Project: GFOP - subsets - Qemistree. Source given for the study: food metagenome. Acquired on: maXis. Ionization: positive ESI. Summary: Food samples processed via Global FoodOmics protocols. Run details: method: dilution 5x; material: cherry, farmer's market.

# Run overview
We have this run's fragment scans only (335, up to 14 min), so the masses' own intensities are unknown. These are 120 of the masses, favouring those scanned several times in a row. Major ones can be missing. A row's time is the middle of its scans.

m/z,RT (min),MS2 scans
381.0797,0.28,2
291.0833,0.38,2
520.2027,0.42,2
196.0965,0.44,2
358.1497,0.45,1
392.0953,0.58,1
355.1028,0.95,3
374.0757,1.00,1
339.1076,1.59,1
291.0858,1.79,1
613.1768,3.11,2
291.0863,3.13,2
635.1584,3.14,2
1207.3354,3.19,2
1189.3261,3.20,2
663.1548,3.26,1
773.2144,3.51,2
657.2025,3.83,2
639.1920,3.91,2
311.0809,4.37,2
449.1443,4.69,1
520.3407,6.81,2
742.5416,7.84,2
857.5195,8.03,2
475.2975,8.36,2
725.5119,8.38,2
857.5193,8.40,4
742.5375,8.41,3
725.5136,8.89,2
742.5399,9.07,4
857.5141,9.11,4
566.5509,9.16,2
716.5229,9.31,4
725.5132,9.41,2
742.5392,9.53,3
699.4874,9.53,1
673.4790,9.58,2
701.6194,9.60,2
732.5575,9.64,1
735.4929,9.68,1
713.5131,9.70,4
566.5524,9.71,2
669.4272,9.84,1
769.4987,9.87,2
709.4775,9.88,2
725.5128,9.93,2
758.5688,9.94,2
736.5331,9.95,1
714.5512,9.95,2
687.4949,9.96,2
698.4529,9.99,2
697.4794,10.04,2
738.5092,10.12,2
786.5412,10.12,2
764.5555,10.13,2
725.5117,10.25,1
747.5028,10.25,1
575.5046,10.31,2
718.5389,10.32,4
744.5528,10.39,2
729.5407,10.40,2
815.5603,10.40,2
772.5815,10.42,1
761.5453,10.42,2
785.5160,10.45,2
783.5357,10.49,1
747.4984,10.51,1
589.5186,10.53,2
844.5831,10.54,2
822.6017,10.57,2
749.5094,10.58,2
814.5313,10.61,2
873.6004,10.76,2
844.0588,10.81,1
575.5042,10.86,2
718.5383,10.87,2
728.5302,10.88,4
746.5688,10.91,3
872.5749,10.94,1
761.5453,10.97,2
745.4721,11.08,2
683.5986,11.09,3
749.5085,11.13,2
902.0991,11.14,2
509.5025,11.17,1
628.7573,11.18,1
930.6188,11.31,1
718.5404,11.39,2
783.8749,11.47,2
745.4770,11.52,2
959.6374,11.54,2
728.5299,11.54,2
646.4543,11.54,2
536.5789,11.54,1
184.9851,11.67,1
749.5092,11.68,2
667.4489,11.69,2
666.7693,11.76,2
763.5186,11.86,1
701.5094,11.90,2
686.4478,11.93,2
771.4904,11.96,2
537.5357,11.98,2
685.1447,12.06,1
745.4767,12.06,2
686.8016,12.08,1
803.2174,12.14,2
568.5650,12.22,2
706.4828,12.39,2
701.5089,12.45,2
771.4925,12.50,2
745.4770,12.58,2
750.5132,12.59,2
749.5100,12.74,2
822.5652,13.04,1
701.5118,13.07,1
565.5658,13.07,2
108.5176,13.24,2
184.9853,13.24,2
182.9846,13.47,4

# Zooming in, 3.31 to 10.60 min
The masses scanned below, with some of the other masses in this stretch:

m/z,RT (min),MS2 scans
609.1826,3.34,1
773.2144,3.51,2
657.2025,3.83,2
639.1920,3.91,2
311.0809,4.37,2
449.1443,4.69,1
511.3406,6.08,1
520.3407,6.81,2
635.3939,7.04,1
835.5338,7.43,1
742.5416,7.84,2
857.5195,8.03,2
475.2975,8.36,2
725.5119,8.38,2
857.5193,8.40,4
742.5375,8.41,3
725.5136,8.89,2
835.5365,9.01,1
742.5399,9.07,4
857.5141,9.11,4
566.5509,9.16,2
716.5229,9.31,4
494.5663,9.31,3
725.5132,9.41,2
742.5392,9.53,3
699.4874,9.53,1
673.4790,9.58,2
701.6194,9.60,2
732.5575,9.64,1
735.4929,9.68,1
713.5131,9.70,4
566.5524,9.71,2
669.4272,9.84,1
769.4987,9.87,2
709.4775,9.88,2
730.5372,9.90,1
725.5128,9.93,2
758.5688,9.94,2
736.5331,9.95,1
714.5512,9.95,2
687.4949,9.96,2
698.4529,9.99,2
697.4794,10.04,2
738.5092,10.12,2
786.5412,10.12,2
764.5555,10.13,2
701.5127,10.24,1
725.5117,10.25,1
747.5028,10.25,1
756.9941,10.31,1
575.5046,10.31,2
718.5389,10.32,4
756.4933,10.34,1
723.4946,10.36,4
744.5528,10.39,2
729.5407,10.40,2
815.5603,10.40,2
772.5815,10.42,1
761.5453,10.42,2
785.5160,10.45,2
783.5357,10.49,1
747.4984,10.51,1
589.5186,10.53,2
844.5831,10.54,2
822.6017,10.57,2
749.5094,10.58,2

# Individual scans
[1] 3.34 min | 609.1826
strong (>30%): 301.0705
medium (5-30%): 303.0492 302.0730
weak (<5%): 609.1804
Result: Likely formula C28H33O15 ([M]+, ion C28H33O15+). Estimated probability 0.71.
Annotated peaks: m/z 301.0705 C16H13O6+; m/z 303.0492 C15H11O7+; m/z 609.1804 precursor

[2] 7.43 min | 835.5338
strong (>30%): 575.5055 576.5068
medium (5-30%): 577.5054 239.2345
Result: Tentatively the lipid PI 34:2 (C43H79O13P, [M+H]+). Estimated probability 0.64.
Annotated peaks: m/z 575.5055 C37H67O4+; m/z 577.5054 C33H69O7+

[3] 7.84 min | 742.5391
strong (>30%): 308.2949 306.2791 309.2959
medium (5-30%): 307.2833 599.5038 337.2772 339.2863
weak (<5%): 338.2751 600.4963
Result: Likely formula C41H76NO8P ([M+H]+, ion C41H77NO8P+). Estimated probability 0.74. Class: Glycerophospholipids.
Annotated peaks: m/z 306.2791 C20H36NO+; m/z 308.2949 C20H38NO+; m/z 599.5038 C39H67O4+; m/z 600.4963 C38H66NO4+

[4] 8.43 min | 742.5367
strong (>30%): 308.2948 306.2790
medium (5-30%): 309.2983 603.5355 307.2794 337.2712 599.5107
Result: Tentative composition C41H77NO8P+. Estimated probability 0.68.
Annotated peaks: m/z 306.2790 C20H36NO+; m/z 308.2948 C20H38NO+; m/z 603.5355 C39H71O4+

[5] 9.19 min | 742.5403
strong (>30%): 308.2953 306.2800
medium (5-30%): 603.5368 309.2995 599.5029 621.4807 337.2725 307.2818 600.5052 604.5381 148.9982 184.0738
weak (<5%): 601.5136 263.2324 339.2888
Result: Tentative composition C41H77NO8P+. Estimated probability 0.68. Class: Glycerophospholipids.
Annotated peaks: m/z 184.0738 C5H15NO4P+; m/z 306.2800 C20H36NO+; m/z 308.2953 C20H38NO+; m/z 337.2725 C21H37O3+; m/z 339.2888 C21H39O3+; m/z 599.5029 C39H67O4+; m/z 603.5368 C39H71O4+

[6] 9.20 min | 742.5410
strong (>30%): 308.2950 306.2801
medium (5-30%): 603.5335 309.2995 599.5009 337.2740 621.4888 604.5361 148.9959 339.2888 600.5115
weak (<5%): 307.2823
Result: Tentative composition C41H77NO8P+. Estimated probability 0.68.
Annotated peaks: m/z 306.2801 C20H36NO+; m/z 308.2950 C20H38NO+; m/z 337.2740 C21H37O3+; m/z 339.2888 C21H39O3+; m/z 599.5009 C39H67O4+; m/z 600.5115 C35H71NO4P+; m/z 603.5335 C39H71O4+; m/z 621.4888 C37H68NO4P+•

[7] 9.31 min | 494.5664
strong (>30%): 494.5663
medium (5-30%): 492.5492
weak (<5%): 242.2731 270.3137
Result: Composition C34H72N+; not identified further.

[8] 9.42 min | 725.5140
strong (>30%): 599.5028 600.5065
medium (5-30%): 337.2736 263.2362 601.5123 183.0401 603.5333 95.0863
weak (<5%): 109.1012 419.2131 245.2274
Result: Likely formula C41H73O8P ([M+H]+, ion C41H74O8P+). Estimated probability 0.97.
Annotated peaks: m/z 95.0863 C7H11+; m/z 109.1012 C8H13+; m/z 263.2362 C18H31O+; m/z 337.2736 C21H37O3+; m/z 599.5028 C39H67O4+; m/z 603.5333 C39H71O4+

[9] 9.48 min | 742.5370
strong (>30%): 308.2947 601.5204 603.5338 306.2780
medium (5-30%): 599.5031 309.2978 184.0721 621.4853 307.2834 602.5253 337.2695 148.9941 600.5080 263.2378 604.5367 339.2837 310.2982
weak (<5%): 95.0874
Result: Tentative composition C41H77NO8P+. A better scan would help confirm this. Estimated probability 0.89.
Annotated peaks: m/z 263.2378 C18H31O+; m/z 306.2780 C20H36NO+; m/z 308.2947 C20H38NO+; m/z 599.5031 C39H67O4+; m/z 601.5204 C39H69O4+; m/z 603.5338 C39H71O4+; m/z 621.4853 C34H70O7P+

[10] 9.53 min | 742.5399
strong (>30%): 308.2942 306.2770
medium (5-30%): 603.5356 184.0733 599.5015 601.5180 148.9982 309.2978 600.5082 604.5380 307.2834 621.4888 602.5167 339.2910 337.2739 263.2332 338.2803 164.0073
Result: Tentative composition C41H77NO8P+. Estimated probability 0.76. Class: Glycerophospholipids.
Annotated peaks: m/z 184.0733 C5H15NO4P+; m/z 308.2942 C20H38NO+; m/z 337.2739 C21H37O3+; m/z 338.2803 C17H41NO3P+; m/z 599.5015 C39H67O4+; m/z 600.5082 C35H71NO4P+; m/z 601.5180 C39H69O4+; m/z 603.5356 C39H71O4+; m/z 621.4888 C37H68NO4P+•

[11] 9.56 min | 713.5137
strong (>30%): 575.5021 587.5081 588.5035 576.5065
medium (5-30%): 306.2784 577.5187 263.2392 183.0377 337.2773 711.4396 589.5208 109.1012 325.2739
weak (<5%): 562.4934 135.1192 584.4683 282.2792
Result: Tentative composition C40H74O8P+. A better scan would help confirm this.

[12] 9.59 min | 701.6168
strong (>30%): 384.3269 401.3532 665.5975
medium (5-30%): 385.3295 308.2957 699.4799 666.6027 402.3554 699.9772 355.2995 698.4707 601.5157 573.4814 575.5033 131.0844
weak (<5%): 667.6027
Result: Tentative composition C44H81N2O4+. Estimated probability 0.67.
Possible structures for C44H80N2O4 [M+H]+ (probability): CCCCCCC(O)CCCCCCCCCCC(=O)NCc1cccc(CNC(=O)CCCCCCCCCCC(O)CCCCCC)c1 0.28; CCCCCCC(O)CCCCCCCCCCC(=O)NCc1ccc(CNC(=O)CCCCCCCCCCC(O)CCCCCC)cc1 0.17; CCCCCCCC(O)CCCCCCCCCC(=O)NCc1cccc(CNC(=O)CCCCCCCCCC(O)CCCCCCC)c1 0.03; not listed 0.52
Annotated peaks: m/z 131.0844 C10H11+; m/z 308.2957 C20H38NO+; m/z 355.2995 C25H39O+; m/z 384.3269 C26H42NO+; m/z 401.3532 C26H45N2O+; m/z 575.5033 C37H67O4+; m/z 601.5157 C39H69O4+; m/z 665.5975 C44H77N2O2+; m/z 666.6027 C44H78N2O2+•

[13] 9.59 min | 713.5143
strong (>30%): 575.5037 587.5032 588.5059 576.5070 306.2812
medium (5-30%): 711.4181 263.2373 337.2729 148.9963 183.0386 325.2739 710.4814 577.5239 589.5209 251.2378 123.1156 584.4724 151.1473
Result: Likely formula C40H73O8P ([M+H]+, ion C40H74O8P+). A better scan would help confirm this. Estimated probability 0.75.
Annotated peaks: m/z 151.1473 C11H19+; m/z 251.2378 C17H31O+; m/z 263.2373 C18H31O+; m/z 325.2739 C20H37O3+; m/z 337.2729 C21H37O3+; m/z 575.5037 C37H67O4+; m/z 587.5032 C38H67O4+; m/z 589.5209 C38H69O4+

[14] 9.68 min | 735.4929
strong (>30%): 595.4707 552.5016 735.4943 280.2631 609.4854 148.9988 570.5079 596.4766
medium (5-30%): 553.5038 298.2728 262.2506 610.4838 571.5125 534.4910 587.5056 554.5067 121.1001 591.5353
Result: Appears at about the same time as scan 13, and the two masses fit one molecule, C40H73O8P, as [M+H]+ there and [M+Na]+ here. The ion is then C40H73NaO8P+.
Annotated peaks: m/z 587.5056 C38H67O4+; m/z 591.5353 C38H71O4+; m/z 735.4943 precursor

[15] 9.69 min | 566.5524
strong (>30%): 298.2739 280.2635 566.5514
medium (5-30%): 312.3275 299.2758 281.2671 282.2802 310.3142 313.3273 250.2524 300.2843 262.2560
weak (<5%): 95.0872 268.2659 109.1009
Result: Tentative formulas, best first: C36H72NO3+, score 0.46.

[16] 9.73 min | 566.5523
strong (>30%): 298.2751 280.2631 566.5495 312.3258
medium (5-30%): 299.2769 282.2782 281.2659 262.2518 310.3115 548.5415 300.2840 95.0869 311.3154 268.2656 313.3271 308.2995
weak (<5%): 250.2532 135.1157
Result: Tentative formulas, best first: C36H72NO3+, score 0.92. The first would be C36H71NO3 as [M+H]+. Assuming C36H72NO3+: assigned product ions: 548.5415 C36H70NO2+, 312.3258 C20H42NO+, 310.3115 C20H40NO+, 298.2751 C18H36NO2+, 282.2782 C18H36NO+, 280.2631 C18H34NO+, 262.2518 C18H32N+, 250.2532 C17H32N+, 135.1157 C10H15+.

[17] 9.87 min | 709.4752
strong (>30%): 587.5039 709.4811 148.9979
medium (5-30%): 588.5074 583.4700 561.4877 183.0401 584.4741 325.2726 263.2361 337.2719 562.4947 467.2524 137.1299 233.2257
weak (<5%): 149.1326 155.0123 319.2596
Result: Tentative composition C38H71NaO8P+. Another ion of the same compound would help confirm this.

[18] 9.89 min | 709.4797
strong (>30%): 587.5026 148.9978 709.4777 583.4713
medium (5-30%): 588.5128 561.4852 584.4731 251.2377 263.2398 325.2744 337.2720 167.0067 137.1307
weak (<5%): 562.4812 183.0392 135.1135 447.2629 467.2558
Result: Tentatively CCCCCC=CCC=CCCCCCCCC(=O)OC(COC(=O)CCCCCCCCCCCCCC)COP(=O)(O)OCC or a related isomer (C38H71O8P, [M+Na]+). Another ion of the same compound would help confirm this. Estimated probability 0.68.
Annotated peaks: m/z 148.9978 C2H7NaO4P+; m/z 251.2377 C17H31O+; m/z 325.2744 C20H37O3+; m/z 447.2629 C24H41NaO4P+; m/z 587.5026 C36H68NaO4+; m/z 709.4777 precursor

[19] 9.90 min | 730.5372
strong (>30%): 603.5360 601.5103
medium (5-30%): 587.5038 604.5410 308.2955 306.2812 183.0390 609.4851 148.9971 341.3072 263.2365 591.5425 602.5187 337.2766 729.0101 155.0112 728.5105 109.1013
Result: Tentative composition C40H77NO8P+. Estimated probability 0.80. Class: Glycerophospholipids.
Annotated peaks: m/z 109.1013 C8H13+; m/z 155.0112 C3H8O5P+; m/z 263.2365 C18H31O+; m/z 308.2955 C20H38NO+; m/z 341.3072 C24H39N+•; m/z 587.5038 C38H67O4+; m/z 603.5360 C39H71O4+; m/z 609.4851 C33H70O7P+

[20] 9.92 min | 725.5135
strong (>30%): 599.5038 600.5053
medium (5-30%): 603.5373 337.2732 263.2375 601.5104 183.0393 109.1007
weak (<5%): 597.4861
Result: Likely formula C41H73O8P ([M+H]+, ion C41H74O8P+). Estimated probability 0.97.
Annotated peaks: m/z 109.1007 C8H13+; m/z 263.2375 C18H31O+; m/z 337.2732 C21H37O3+; m/z 599.5038 C39H67O4+

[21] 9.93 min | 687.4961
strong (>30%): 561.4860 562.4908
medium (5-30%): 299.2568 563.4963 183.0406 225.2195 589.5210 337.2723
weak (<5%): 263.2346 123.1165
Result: Tentatively CCCCCC=CCC=CCCCCCCCC(=O)OC(COC(=O)CCCCCCCCCCCCCC)COP(=O)(O)OCC or a related isomer (C38H71O8P, [M+H]+). Estimated probability 0.52. Class: Glycerophospholipids.
Annotated peaks: m/z 123.1165 C9H15+; m/z 183.0406 C5H12O5P+; m/z 299.2568 C18H35O3+; m/z 337.2723 C21H37O3+; m/z 561.4860 C36H65O4+; m/z 589.5210 C38H69O4+

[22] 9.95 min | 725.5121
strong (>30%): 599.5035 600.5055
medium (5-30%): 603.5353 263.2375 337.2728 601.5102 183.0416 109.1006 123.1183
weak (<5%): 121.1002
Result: Likely formula C41H73O8P ([M+H]+, ion C41H74O8P+). Estimated probability 0.97.
Annotated peaks: m/z 109.1006 C8H13+; m/z 121.1002 C9H13+; m/z 183.0416 C5H12O5P+; m/z 263.2375 C18H31O+; m/z 337.2728 C21H37O3+; m/z 599.5035 C39H67O4+; m/z 603.5353 C39H71O4+

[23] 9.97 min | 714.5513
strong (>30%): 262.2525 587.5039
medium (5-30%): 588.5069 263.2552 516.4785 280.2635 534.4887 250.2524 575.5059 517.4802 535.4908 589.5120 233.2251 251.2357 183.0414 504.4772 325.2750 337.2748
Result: Likely formula C40H75NO9 ([M+H]+, ion C40H76NO9+). Estimated probability 0.92. Class: Sphingolipids.
Annotated peaks: m/z 250.2524 C17H32N+; m/z 251.2357 C17H31O+; m/z 262.2525 C18H32N+; m/z 280.2635 C18H34NO+; m/z 337.2748 C21H37O3+; m/z 504.4772 C33H62NO2+; m/z 516.4785 C34H62NO2+; m/z 534.4887 C34H64NO3+; m/z 587.5039 C38H67O4+

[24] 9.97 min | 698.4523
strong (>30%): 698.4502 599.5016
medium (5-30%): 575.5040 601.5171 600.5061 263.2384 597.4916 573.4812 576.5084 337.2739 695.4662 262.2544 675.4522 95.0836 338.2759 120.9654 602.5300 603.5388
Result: Unassigned.

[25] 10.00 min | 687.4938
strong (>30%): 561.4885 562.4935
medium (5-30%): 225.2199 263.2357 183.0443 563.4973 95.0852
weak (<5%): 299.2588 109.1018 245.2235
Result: Tentatively CCCCCC=CCC=CCCCCCCCC(=O)OC(COC(=O)CCCCCCCCCCCCCC)COP(=O)(O)OCC or a related isomer (C38H71O8P, [M+H]+). Estimated probability 0.52. Class: Glycerophospholipids.
Annotated peaks: m/z 95.0852 C7H11+; m/z 109.1018 C8H13+; m/z 183.0443 C12H7O2+; m/z 263.2357 C18H31O+; m/z 299.2588 C18H35O3+; m/z 561.4885 C36H65O4+

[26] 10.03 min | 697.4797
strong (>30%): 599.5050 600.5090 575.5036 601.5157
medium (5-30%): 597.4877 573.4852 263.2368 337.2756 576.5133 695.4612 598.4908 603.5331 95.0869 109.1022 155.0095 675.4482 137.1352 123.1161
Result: Tentatively the lipid PA 36:4 (C39H69O8P, [M+H]+). Estimated probability 0.59.
Annotated peaks: m/z 123.1161 C9H15+; m/z 155.0095 C3H8O5P+; m/z 263.2368 C18H31O+; m/z 573.4852 C37H65O4+; m/z 575.5036 C37H67O4+; m/z 576.5133 C37H68O4+•; m/z 597.4877 C39H65O4+; m/z 599.5050 C39H67O4+; m/z 600.5090 C39H68O4+•

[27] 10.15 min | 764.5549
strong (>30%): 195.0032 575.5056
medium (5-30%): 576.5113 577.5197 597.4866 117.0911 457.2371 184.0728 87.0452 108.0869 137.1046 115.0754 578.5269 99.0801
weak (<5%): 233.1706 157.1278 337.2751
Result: By mass alone: 117.0911 C6H13O2+, 115.0754 C6H11O2+.

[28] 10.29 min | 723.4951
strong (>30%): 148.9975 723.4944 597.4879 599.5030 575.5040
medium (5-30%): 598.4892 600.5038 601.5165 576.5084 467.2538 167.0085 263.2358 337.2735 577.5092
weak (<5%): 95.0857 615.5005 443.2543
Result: Tentative composition C39H73NaO8P+. Another ion of the same compound would help confirm this. Estimated probability 0.73.
Annotated peaks: m/z 95.0857 C7H11+; m/z 148.9975 C2H7NaO4P+; m/z 167.0085 C2H9NaO5P+; m/z 263.2358 C18H31O+; m/z 337.2735 C21H37O3+; m/z 467.2538 C23H41NaO6P+; m/z 575.5040 C37H67O4+; m/z 599.5030 C37H68NaO4+; m/z 601.5165 C37H70NaO4+; m/z 615.5005 C39H67O5+; m/z 723.4944 precursor

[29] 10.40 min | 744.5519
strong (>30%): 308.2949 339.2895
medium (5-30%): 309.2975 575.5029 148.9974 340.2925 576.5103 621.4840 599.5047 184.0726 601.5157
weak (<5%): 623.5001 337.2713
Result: Likely formula C41H78NO8P ([M+H]+, ion C41H79NO8P+). Estimated probability 0.74. Class: Glycerophospholipids.
Annotated peaks: m/z 184.0726 C5H15NO4P+; m/z 308.2949 C20H38NO+; m/z 339.2895 C21H39O3+; m/z 575.5029 C37H67O4+; m/z 576.5103 C33H71NO4P+; m/z 599.5047 C39H67O4+; m/z 601.5157 C39H69O4+; m/z 621.4840 C34H70O7P+; m/z 623.5001 C34H72O7P+

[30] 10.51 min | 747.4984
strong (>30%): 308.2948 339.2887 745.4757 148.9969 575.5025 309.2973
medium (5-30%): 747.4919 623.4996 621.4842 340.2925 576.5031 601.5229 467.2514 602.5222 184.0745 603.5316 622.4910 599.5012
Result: Likely formula C41H73O8P ([M+Na]+, ion C41H73NaO8P+).

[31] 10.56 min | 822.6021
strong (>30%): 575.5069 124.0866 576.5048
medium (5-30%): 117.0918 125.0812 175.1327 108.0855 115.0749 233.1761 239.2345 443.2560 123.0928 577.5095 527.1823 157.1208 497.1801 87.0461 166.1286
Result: Tentative composition C47H85NO8P+.
Annotated peaks: m/z 115.0749 C6H11O2+; m/z 117.0918 C6H13O2+; m/z 175.1327 C9H19O3+; m/z 233.1761 C15H23NO+•; m/z 575.5069 C40H65NO+•

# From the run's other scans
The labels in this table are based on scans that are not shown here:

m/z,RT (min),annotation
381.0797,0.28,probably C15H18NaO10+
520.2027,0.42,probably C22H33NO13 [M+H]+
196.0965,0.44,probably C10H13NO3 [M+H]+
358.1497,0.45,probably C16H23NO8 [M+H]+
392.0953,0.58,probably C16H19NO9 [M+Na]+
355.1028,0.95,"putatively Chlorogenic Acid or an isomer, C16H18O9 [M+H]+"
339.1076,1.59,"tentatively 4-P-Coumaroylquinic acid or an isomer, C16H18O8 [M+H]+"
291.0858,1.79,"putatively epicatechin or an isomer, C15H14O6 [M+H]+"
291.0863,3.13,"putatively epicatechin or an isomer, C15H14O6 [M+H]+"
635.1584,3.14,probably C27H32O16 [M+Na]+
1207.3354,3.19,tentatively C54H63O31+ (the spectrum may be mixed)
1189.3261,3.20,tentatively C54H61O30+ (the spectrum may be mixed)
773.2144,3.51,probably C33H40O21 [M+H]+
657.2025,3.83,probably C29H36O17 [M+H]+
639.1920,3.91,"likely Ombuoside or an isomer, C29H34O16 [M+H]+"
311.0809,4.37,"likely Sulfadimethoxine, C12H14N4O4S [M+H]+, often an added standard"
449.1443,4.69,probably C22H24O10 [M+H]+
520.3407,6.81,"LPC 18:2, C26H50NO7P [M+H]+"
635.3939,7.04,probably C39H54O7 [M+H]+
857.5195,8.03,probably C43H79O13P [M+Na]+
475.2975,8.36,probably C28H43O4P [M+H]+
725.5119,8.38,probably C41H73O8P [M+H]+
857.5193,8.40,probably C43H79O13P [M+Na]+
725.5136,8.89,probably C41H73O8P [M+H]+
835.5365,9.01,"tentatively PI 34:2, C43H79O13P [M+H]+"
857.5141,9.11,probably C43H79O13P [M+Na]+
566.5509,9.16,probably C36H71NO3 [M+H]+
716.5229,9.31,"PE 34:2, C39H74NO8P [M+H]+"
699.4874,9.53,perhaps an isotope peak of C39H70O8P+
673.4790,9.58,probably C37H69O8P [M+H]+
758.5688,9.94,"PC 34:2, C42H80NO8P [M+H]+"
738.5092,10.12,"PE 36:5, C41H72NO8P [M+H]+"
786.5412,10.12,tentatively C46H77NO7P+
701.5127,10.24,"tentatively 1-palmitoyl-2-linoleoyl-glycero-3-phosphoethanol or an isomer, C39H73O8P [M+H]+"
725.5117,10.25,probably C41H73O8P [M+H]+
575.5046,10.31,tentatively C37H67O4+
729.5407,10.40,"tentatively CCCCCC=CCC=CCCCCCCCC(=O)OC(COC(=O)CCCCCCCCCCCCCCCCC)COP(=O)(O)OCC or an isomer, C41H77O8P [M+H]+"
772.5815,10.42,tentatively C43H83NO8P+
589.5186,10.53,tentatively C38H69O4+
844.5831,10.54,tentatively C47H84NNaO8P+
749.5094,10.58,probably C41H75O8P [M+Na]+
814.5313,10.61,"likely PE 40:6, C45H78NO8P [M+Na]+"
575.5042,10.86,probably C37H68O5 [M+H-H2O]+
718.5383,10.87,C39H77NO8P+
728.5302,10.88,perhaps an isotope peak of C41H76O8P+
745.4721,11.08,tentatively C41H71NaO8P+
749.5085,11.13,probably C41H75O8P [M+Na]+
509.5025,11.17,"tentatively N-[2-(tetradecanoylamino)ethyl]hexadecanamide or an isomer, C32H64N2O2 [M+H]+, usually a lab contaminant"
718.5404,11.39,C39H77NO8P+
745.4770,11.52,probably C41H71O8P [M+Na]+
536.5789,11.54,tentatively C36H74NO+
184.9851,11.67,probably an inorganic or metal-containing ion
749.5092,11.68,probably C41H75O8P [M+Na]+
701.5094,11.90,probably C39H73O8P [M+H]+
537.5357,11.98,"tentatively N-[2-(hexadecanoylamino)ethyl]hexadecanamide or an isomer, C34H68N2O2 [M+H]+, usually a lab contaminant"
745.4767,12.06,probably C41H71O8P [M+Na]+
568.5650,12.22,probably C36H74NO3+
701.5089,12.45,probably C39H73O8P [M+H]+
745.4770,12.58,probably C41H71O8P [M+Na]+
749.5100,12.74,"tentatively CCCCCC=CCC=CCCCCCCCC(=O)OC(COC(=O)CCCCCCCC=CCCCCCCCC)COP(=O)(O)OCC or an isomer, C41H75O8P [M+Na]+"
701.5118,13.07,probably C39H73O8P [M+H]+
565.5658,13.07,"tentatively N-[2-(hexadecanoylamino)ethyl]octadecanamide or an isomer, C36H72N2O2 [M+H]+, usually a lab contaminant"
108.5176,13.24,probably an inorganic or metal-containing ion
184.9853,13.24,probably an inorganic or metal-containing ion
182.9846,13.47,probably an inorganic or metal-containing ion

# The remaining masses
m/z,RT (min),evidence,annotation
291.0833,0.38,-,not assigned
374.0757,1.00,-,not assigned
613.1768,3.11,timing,probably [M+H]+ of the molecule that gives 635.1584 (C27H32O16)
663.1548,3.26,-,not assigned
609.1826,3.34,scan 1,probably C28H33O15 [M]+
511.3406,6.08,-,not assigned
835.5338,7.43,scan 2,"tentatively PI 34:2, C43H79O13P [M+H]+"
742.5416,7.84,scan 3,probably C41H76NO8P [M+H]+
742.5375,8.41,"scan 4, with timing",probably [M+NH4]+ of the molecule that gives 725.5119 (C41H73O8P)
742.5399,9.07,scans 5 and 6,tentatively C41H77NO8P+
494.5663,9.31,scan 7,probably C34H72N+
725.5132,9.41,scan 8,probably C41H73O8P [M+H]+
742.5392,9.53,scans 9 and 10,tentatively C41H77NO8P+
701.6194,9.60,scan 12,tentatively C44H81N2O4+
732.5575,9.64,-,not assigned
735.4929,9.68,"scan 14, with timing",probably [M+Na]+ of the molecule that gives 713.5131 (C40H73O8P)
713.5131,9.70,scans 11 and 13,probably C40H73O8P [M+H]+
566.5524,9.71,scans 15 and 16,not assigned
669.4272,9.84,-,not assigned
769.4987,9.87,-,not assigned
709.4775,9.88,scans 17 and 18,"tentatively CCCCCC=CCC=CCCCCCCCC(=O)OC(COC(=O)CCCCCCCCCCCCCC)COP(=O)(O)OCC or an isomer, C38H71O8P [M+Na]+"
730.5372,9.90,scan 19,tentatively C40H77NO8P+
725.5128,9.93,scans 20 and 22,probably C41H73O8P [M+H]+
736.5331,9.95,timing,probably [M+Na]+ of the molecule that gives 714.5512 (C40H75NO9)
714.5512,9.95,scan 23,probably C40H75NO9 [M+H]+
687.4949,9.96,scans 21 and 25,"tentatively CCCCCC=CCC=CCCCCCCCC(=O)OC(COC(=O)CCCCCCCCCCCCCC)COP(=O)(O)OCC or an isomer, C38H71O8P [M+H]+"
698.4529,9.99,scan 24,not assigned
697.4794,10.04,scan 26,"tentatively PA 36:4, C39H69O8P [M+H]+"
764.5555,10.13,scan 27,not assigned
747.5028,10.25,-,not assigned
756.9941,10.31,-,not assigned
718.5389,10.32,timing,probably [M+NH4]+ of the molecule that gives 701.5127 (C39H73O8P)
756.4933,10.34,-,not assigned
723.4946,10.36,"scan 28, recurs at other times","tentatively C39H73NaO8P+ (perhaps background, or a peak's tail)"
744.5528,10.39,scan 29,probably C41H78NO8P [M+H]+
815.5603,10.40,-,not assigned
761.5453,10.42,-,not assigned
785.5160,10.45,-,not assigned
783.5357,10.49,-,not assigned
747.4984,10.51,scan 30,probably C41H73O8P [M+Na]+
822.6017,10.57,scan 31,tentatively C47H85NO8P+
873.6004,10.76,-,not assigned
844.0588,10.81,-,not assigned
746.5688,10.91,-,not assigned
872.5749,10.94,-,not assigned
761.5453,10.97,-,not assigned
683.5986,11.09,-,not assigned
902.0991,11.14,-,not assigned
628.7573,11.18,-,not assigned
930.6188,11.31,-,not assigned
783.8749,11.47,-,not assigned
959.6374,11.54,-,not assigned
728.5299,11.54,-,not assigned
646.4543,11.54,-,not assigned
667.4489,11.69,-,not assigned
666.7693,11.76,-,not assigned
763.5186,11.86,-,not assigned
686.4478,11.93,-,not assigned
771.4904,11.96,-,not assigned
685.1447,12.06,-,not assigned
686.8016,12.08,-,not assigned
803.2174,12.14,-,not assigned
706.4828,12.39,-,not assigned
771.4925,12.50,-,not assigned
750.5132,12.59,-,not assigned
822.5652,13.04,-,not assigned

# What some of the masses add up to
- At 3.14 min, 2 masses probably come from one molecule, C27H32O16: 635.1584 [M+Na]+ and 613.1768 [M+H]+.
- At 8.38 min, 2 masses probably come from one molecule, C41H73O8P: 725.5119 [M+H]+ and 742.5375 [M+NH4]+.
- At 9.70 min, 2 masses probably come from one molecule, C40H73O8P: 713.5131 [M+H]+ and 735.4929 [M+Na]+.
- At 9.95 min, 2 masses probably come from one molecule, C40H75NO9: 714.5512 [M+H]+ and 736.5331 [M+Na]+.
- At 10.24 min, 2 masses probably come from one molecule, tentatively 1-palmitoyl-2-linoleoyl-glycero-3-phosphoethanol or an isomer (C39H73O8P): 701.5127 [M+H]+ and 718.5389 [M+NH4]+.